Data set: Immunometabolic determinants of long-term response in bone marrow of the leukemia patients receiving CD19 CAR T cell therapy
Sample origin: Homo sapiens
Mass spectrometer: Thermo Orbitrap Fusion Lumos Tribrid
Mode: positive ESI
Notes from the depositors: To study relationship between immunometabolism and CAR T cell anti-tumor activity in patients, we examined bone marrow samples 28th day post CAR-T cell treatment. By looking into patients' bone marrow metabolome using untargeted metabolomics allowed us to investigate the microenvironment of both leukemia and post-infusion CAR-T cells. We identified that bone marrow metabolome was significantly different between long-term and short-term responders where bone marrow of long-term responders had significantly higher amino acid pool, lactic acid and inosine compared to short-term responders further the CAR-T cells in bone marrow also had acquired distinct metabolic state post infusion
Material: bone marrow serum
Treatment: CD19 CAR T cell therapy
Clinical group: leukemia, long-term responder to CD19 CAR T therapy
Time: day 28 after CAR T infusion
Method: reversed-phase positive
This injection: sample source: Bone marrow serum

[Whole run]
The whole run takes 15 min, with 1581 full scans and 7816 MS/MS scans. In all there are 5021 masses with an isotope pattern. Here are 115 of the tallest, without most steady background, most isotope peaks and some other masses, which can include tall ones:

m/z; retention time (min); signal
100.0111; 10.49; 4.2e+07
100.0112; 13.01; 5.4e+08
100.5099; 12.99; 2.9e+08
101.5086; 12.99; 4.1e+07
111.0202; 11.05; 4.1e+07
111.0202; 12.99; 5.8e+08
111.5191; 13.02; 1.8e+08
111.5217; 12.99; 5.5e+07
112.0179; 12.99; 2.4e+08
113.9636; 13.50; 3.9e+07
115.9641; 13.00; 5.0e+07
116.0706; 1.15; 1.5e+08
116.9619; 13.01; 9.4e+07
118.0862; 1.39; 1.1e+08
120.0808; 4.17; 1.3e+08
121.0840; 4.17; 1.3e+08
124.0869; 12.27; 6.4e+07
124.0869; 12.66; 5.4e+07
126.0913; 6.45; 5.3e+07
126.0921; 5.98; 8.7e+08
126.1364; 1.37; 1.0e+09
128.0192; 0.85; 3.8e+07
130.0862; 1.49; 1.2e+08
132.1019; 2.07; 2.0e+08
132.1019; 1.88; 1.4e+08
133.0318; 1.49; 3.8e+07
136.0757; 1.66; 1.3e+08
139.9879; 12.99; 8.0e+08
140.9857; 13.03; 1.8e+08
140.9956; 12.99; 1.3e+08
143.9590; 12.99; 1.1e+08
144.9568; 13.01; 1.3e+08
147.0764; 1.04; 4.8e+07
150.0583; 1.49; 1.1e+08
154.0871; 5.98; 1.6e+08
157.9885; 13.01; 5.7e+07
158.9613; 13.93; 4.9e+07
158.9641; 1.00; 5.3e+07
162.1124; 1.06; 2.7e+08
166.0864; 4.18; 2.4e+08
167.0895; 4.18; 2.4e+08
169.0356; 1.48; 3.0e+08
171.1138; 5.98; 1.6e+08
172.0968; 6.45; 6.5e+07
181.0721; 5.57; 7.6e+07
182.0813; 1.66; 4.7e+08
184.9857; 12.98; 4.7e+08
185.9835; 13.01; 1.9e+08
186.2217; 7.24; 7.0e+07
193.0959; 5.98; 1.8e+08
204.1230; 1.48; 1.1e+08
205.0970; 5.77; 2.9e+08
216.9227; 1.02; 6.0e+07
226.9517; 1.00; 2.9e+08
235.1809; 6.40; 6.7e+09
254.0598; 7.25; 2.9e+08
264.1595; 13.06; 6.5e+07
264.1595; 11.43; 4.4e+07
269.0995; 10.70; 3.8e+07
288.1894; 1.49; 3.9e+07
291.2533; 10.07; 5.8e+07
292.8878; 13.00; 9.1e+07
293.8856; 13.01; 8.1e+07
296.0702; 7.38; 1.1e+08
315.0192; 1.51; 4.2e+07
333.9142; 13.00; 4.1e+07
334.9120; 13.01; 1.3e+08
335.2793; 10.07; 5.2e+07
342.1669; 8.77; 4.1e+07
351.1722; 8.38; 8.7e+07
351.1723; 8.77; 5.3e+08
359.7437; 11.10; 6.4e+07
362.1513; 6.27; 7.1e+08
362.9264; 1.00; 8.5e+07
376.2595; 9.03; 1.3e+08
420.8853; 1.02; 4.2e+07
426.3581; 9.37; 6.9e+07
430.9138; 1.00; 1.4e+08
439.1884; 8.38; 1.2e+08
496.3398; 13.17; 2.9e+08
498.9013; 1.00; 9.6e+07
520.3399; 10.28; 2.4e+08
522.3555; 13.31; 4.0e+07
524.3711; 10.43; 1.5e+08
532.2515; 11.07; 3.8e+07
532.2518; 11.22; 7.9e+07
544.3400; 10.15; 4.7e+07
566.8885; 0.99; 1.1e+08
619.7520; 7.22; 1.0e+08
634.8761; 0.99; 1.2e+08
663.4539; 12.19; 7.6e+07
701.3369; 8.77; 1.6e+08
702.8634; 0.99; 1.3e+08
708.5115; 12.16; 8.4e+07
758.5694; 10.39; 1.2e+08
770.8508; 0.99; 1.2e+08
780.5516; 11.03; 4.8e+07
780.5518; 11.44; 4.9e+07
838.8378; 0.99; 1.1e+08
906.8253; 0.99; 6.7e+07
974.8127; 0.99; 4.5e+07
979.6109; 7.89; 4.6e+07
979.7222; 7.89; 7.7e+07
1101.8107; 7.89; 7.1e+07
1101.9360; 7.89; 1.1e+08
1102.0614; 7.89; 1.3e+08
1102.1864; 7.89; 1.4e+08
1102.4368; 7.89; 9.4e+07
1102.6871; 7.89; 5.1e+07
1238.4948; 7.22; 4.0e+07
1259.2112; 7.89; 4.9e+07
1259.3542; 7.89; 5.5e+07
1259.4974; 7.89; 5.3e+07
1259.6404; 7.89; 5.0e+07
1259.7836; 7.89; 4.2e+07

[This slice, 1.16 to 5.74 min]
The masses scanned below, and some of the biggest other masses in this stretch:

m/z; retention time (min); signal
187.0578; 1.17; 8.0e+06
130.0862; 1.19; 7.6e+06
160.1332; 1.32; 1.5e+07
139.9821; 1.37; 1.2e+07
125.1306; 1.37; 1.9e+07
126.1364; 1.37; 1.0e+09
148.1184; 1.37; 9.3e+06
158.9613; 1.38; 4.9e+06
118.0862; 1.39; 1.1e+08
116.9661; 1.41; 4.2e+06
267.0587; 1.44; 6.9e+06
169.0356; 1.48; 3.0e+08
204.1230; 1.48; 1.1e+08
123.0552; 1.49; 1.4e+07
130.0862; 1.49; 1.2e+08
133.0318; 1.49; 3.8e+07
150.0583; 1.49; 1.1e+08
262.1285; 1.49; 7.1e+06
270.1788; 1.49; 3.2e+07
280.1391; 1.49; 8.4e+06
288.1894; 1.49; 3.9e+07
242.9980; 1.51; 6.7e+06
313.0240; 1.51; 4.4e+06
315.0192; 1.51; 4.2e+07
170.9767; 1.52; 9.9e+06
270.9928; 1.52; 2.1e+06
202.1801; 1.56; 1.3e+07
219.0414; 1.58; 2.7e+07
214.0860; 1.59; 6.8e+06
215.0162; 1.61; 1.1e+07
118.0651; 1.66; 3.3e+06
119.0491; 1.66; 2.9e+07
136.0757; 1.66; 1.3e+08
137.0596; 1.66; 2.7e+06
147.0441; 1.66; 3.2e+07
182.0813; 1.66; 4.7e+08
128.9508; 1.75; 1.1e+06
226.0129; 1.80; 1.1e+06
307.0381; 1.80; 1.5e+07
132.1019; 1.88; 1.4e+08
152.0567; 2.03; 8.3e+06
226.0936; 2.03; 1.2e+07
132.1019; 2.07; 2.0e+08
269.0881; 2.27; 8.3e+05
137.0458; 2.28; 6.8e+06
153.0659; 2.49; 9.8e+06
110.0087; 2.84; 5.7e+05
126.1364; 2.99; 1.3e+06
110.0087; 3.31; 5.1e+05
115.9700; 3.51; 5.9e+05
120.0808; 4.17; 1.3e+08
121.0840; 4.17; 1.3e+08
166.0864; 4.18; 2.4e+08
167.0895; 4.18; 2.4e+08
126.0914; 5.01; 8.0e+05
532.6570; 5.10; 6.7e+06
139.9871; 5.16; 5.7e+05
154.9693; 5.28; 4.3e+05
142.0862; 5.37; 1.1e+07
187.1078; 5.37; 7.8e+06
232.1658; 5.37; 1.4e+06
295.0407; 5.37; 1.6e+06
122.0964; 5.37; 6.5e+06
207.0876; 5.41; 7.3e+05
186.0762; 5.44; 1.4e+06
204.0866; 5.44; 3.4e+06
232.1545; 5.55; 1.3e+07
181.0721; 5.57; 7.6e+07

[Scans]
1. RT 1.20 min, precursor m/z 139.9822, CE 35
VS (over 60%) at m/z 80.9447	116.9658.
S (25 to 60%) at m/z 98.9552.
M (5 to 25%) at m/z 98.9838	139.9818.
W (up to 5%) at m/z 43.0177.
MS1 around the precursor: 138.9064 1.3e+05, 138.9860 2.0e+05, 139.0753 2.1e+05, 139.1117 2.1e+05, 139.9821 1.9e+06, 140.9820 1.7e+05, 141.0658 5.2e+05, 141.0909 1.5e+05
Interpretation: Reads as inorganic or metal-containing ion.

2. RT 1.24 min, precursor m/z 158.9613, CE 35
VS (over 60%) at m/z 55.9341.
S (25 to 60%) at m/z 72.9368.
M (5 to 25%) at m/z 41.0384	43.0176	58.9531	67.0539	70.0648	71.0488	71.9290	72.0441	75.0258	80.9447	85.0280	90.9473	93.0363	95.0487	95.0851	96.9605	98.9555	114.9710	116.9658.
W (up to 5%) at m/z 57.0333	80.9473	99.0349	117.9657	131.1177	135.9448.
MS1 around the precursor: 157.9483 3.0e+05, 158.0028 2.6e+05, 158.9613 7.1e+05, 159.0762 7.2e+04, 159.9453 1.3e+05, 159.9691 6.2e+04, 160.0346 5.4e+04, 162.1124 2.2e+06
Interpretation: Reads as salt cluster ion.

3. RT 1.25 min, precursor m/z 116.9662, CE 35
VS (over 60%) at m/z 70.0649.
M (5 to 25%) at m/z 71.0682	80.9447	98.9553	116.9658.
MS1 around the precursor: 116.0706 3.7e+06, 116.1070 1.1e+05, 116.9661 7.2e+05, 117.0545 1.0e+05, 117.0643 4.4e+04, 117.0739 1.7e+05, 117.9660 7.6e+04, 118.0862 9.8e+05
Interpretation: Reads as inorganic or metal-containing ion. This scan alone may not settle the call.

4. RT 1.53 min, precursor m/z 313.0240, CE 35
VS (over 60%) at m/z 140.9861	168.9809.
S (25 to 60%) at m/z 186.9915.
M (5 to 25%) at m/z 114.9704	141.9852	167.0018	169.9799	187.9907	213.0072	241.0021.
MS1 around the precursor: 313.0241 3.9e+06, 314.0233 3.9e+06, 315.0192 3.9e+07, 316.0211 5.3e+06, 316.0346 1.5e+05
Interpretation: Reads as metal adduct ion.

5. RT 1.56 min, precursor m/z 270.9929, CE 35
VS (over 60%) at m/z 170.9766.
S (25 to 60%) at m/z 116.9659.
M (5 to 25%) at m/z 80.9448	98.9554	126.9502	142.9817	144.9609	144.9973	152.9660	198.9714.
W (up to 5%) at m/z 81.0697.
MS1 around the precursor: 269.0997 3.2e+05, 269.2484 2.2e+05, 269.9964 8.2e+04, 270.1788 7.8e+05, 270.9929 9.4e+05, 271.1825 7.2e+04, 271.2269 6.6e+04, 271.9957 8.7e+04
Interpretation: Reads as inorganic or metal-containing ion.

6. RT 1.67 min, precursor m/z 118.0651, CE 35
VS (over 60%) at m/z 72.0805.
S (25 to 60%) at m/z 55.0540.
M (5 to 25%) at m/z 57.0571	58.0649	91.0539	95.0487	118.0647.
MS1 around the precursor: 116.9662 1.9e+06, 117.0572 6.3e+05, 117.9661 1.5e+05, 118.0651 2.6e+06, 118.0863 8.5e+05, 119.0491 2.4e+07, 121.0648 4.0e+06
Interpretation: The ion is C8H8N+. Possibly formed in the source. Much of the strong signal is not assigned to this ion.

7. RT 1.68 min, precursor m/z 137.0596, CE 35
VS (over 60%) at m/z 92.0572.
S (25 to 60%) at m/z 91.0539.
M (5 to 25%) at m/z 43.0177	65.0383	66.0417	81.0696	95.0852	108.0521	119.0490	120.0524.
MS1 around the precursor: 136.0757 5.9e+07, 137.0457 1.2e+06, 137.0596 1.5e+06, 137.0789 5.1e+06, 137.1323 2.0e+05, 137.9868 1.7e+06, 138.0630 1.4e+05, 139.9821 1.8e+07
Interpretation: C8H9O2+; most likely C8H8O2 as [M+H]+. No structure assigned. Much of the strong signal is not assigned to this ion. The spectrum may be mixed.

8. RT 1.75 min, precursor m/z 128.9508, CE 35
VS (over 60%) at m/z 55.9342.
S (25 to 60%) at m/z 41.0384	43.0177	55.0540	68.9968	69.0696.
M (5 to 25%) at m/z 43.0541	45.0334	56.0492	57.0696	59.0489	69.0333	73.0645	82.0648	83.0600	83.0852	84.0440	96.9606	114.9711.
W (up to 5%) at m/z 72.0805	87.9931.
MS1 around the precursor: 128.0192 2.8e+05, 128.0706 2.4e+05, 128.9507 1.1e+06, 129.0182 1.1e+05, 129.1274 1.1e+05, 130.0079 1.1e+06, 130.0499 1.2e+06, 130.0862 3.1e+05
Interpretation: Tentative composition C2H3Cl2O2+. The call may need more than this one scan. Much of the strong signal is not assigned to this ion.

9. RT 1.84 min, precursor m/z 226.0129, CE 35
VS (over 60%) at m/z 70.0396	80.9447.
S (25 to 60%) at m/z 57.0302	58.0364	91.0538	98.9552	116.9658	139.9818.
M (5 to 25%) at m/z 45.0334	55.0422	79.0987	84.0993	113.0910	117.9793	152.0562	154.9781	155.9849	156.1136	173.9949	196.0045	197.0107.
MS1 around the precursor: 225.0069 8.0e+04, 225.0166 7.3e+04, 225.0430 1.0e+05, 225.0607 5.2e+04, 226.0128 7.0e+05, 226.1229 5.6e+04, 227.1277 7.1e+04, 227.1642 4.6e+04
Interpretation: No annotation.

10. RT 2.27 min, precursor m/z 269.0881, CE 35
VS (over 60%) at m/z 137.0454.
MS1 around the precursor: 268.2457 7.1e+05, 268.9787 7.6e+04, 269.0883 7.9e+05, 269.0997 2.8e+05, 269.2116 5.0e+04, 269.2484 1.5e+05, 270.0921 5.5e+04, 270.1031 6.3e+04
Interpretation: Likely Inosine, O=c1nc[nH]c2c1ncn2C1OC(CO)C(O)C1O or a close isomer (C10H12N4O5, [M+H]+).
Fragment ions: 137.0454: C5H5N4O+
Ranked candidates for C10H12N4O5 [M+H]+: Inosine, O=c1nc[nH]c2c1ncn2C1OC(CO)C(O)C1O, p=37% | Allopurinol riboside, OCC1OC(n2ncc3c(O)ncnc32)C(O)C1O, p=9% | something else, p=54%

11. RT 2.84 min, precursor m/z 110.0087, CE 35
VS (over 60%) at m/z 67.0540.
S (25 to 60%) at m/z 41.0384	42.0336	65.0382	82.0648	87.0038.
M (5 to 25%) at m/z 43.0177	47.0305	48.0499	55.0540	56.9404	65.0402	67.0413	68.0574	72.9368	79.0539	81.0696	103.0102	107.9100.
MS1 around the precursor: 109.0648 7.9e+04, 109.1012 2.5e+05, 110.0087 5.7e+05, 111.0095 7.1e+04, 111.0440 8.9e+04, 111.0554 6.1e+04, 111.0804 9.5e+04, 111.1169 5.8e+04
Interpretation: Not annotated.

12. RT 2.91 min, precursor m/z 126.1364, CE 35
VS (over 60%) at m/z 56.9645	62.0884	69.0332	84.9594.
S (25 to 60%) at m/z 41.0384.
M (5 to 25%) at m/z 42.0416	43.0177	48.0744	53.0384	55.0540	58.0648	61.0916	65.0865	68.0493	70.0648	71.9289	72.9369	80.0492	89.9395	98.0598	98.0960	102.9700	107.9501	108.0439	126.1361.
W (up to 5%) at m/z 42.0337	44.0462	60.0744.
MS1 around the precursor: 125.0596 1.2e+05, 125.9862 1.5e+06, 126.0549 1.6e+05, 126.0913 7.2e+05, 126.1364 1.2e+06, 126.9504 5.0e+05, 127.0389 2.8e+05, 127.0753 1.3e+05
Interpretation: Unknown. The spectrum may be mixed.

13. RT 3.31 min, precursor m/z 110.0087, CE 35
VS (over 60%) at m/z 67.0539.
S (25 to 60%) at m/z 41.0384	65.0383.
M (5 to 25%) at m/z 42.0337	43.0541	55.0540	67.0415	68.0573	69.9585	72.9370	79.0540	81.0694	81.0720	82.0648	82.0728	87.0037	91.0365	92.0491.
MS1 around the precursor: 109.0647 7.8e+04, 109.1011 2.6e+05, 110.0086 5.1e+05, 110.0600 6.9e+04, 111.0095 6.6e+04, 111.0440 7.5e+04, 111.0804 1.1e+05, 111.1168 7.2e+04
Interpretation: No confident match or formula.

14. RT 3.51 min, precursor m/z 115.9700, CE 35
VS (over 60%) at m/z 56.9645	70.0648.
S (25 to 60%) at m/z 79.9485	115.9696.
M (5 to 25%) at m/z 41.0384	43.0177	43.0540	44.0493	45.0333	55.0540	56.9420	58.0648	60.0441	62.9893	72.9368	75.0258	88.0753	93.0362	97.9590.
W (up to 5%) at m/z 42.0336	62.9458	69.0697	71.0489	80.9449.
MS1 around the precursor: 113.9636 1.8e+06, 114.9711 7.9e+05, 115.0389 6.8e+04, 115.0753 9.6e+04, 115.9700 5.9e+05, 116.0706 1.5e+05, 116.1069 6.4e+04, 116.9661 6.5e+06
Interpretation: Neutral losses: H2O to 97.9590, 2 H2O to 79.9485.

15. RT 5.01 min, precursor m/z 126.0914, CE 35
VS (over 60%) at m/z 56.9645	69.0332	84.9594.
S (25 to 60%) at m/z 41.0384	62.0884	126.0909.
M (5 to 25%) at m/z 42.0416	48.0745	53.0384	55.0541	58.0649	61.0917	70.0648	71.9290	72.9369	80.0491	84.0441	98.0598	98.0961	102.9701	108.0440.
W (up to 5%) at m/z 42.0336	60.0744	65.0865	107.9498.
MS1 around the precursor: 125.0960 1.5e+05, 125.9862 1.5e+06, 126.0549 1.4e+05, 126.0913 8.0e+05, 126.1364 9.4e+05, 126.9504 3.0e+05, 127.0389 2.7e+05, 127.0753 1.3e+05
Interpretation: The ion is C7H12NO+. The spectrum may be mixed.

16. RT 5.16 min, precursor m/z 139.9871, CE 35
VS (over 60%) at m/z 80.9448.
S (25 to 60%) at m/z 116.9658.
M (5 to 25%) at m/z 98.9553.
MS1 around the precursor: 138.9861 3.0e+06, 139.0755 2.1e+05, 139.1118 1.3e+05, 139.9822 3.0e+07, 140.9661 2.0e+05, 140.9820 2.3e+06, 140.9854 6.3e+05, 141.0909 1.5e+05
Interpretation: Reads as inorganic or metal-containing ion. The spectrum may be mixed.

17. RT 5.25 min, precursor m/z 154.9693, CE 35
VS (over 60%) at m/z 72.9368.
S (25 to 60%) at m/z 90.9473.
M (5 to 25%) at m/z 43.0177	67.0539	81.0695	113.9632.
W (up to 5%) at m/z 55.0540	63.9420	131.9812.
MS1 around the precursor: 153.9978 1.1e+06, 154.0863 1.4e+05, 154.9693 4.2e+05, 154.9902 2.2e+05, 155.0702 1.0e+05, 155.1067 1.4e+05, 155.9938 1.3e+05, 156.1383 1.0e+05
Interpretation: Not annotated. The spectrum may be mixed.

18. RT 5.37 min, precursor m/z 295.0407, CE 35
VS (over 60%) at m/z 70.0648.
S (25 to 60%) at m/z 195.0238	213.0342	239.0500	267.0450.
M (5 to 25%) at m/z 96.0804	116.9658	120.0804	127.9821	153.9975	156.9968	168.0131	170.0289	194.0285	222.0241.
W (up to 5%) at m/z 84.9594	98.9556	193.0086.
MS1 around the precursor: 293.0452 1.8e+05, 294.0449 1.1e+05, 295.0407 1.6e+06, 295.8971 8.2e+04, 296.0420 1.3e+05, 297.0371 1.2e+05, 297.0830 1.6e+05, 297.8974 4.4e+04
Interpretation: Ion C8H11N2O10+; neutral C8H10N2O10, RDBE 5; structure open.
Fragment ions: 267.0450: C7H11N2O9+ | 239.0500: C6H11N2O8+ | 222.0241: C6H8NO8+ | 213.0342: C4H9N2O8+ | 195.0238: C4H7N2O7+ | 194.0285: C5H8NO7+ | 193.0086: C4H5N2O7+ | 170.0289: C3H8NO7+ | 168.0131: C3H6NO7+ | 153.9975: C2H4NO7+ | 70.0648: C4H8N+

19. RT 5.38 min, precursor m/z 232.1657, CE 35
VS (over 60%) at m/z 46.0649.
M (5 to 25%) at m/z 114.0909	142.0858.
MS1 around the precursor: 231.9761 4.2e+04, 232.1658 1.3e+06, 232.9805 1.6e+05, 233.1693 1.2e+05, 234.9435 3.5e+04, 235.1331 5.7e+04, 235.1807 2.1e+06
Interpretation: Formula C10H21N3O3 ([M+H]+), rings plus double bonds: 2. No structure assigned.
Fragment ions: 142.0858: C7H12NO2+ | 114.0909: C6H12NO+ | 46.0649: C2H8N+

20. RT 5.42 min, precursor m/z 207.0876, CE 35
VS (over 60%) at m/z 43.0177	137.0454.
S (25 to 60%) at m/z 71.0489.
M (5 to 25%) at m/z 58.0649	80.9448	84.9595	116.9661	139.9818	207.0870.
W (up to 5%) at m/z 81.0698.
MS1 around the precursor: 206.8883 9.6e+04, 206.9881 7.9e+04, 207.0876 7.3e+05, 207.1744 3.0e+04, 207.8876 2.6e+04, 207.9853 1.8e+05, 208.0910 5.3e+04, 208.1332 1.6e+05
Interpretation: Tentative composition C9H11N4O2+. The call may need more than this one scan.
Fragment ions: 207.0870: precursor | 137.0454: C5H5N4O+ | 81.0698: C6H9+ | 71.0489: C4H7O+ | 58.0649: C3H8N+ | 43.0177: C2H3O+
Ranked candidates for C9H10N4O2 [M+H]+: CC(=O)CCn1cnc2c(=O)[nH]cnc21 (in silico), p=9% | CC(=O)CCn1cnc2nc[nH]c(=O)c21 (in silico), p=5% | 9-(oxolan-2-yl)-1H-purin-6-one, O=c1[nH]cnc2c1ncn2C1CCCO1, p=3% | something else, p=83%

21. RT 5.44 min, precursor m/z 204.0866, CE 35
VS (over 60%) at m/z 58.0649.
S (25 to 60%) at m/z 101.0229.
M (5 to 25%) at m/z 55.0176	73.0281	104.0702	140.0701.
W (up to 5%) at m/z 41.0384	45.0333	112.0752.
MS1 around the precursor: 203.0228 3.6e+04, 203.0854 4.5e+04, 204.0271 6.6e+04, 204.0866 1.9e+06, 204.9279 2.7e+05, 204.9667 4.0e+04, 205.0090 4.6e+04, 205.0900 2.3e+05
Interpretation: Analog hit: 2-(3-carboxypropanoylamino)-3-methylpentanoic acid | CCC(C)C(NC(=O)CCC(=O)O)C(=O)O | [M+H]+ | delta -28.0313 | -C2H4. (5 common, 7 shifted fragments) So [M+H]+ of C8H13NO5. The scaffold is a hypothesis.
Fragment ions: 140.0701: C7H10NO2+ | 104.0702: C4H10NO2+ | 101.0229: C4H5O3+ | 73.0281: C3H5O2+ | 58.0649: C3H8N+ | 55.0176: C3H3O+ | 45.0333: C2H5O+ | 41.0384: C3H5+

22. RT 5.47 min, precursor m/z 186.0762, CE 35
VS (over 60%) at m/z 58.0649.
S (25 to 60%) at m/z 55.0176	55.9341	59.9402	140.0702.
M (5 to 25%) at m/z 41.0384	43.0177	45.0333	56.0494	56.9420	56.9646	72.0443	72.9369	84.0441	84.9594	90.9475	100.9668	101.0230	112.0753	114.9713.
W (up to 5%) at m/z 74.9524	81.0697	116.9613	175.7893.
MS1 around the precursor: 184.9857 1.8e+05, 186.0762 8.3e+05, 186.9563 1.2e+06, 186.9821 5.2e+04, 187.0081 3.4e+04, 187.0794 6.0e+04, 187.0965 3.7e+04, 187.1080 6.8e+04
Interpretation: The ion is C8H12NO4+.
Fragment ions: 140.0702: C7H10NO2+ | 112.0753: C6H10NO+ | 101.0230: C4H5O3+ | 84.0441: C4H6NO+ | 81.0697: C6H9+ | 72.0443: C3H6NO+ | 58.0649: C3H8N+ | 56.0494: C3H6N+ | 55.0176: C3H3O+ | 45.0333: C2H5O+ | 43.0177: C2H3O+ | 41.0384: C3H5+

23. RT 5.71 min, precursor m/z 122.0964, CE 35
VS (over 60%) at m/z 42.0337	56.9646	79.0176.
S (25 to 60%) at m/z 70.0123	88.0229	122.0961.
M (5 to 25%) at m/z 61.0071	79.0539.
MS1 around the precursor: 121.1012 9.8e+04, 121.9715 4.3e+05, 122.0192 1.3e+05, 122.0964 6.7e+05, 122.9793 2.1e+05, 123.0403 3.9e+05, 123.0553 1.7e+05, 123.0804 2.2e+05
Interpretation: The ion is C8H12N+. Much of the strong signal is not assigned to this ion.

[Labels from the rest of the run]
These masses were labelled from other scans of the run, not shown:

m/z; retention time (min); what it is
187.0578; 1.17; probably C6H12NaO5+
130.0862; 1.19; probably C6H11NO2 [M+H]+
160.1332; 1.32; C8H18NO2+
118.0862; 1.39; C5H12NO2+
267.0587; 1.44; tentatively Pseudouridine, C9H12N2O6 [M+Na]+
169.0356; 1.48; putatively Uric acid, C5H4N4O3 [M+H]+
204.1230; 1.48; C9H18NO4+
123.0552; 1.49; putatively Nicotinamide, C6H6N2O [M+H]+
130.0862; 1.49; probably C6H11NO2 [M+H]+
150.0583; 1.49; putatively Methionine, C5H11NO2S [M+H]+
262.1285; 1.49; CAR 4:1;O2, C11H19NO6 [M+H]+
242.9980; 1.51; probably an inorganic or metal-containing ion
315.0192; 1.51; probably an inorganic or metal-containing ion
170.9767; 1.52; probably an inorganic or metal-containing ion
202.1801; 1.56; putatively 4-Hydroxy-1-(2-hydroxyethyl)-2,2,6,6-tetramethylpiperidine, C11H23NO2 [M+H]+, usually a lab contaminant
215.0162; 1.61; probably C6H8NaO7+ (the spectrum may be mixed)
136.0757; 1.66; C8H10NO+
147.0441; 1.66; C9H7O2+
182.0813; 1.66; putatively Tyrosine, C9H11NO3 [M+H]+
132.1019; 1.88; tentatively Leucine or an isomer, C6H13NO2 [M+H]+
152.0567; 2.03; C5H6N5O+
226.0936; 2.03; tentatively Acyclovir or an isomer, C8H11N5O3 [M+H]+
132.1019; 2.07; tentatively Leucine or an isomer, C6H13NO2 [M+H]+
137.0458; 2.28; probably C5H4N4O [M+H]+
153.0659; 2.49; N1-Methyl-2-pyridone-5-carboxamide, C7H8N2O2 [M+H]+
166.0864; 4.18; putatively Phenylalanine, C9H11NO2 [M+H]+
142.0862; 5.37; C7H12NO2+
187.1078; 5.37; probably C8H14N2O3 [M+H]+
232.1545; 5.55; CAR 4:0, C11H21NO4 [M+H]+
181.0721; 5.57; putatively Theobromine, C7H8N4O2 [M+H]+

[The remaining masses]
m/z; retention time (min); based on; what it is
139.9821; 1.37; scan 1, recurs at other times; probably an inorganic or metal-containing ion (perhaps background, or a peak's tail)
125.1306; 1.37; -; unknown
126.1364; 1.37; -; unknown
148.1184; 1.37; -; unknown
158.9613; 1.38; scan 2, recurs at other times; probably a salt cluster ion (perhaps background, or a peak's tail)
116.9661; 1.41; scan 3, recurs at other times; probably an inorganic or metal-containing ion (perhaps background, or a peak's tail)
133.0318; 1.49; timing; probably [M+H-NH3]+ of the molecule that gives 150.0583 (putatively Methionine)
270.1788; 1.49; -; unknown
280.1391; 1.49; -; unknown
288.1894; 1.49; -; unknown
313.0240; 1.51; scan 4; probably a metal adduct ion
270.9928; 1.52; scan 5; probably an inorganic or metal-containing ion
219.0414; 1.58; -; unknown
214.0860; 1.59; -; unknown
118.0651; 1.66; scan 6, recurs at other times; probably C8H8N+ (the spectrum may be mixed) (perhaps background, or a peak's tail)
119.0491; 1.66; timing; probably [M+H-H2O]+ of the molecule that gives 137.0596 (C8H8O2)
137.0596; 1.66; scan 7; probably C8H8O2 [M+H]+ (the spectrum may be mixed)
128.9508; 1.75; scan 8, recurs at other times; tentatively C2H3Cl2O2+ (the spectrum may be mixed) (perhaps background, or a peak's tail)
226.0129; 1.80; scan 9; unknown
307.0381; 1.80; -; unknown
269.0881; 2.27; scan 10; likely Inosine or an isomer, C10H12N4O5 [M+H]+
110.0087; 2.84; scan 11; unknown
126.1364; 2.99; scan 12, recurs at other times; unknown (perhaps background, or a peak's tail)
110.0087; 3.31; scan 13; unknown
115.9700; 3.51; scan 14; unknown
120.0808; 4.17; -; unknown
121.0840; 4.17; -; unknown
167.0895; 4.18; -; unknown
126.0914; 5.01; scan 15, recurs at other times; probably C7H12NO+ (the spectrum may be mixed) (perhaps background, or a peak's tail)
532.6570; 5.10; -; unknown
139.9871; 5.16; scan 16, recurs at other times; probably an inorganic or metal-containing ion (perhaps background, or a peak's tail)
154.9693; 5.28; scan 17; unknown
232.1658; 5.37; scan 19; probably C10H21N3O3 [M+H]+
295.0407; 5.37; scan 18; C8H11N2O10+
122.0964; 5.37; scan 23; probably C8H12N+ (the spectrum may be mixed)
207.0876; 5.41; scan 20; tentatively C9H11N4O2+
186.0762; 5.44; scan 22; C8H12NO4+
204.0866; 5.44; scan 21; probably C8H13NO5 [M+H]+

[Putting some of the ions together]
- At 1.49 min, 2 masses probably come from one molecule, putatively Methionine (C5H11NO2S): 150.0583 [M+H]+ and 133.0318 [M+H-NH3]+.
- At 1.66 min, 2 masses probably come from one molecule, C8H8O2: 137.0596 [M+H]+ and 119.0491 [M+H-H2O]+.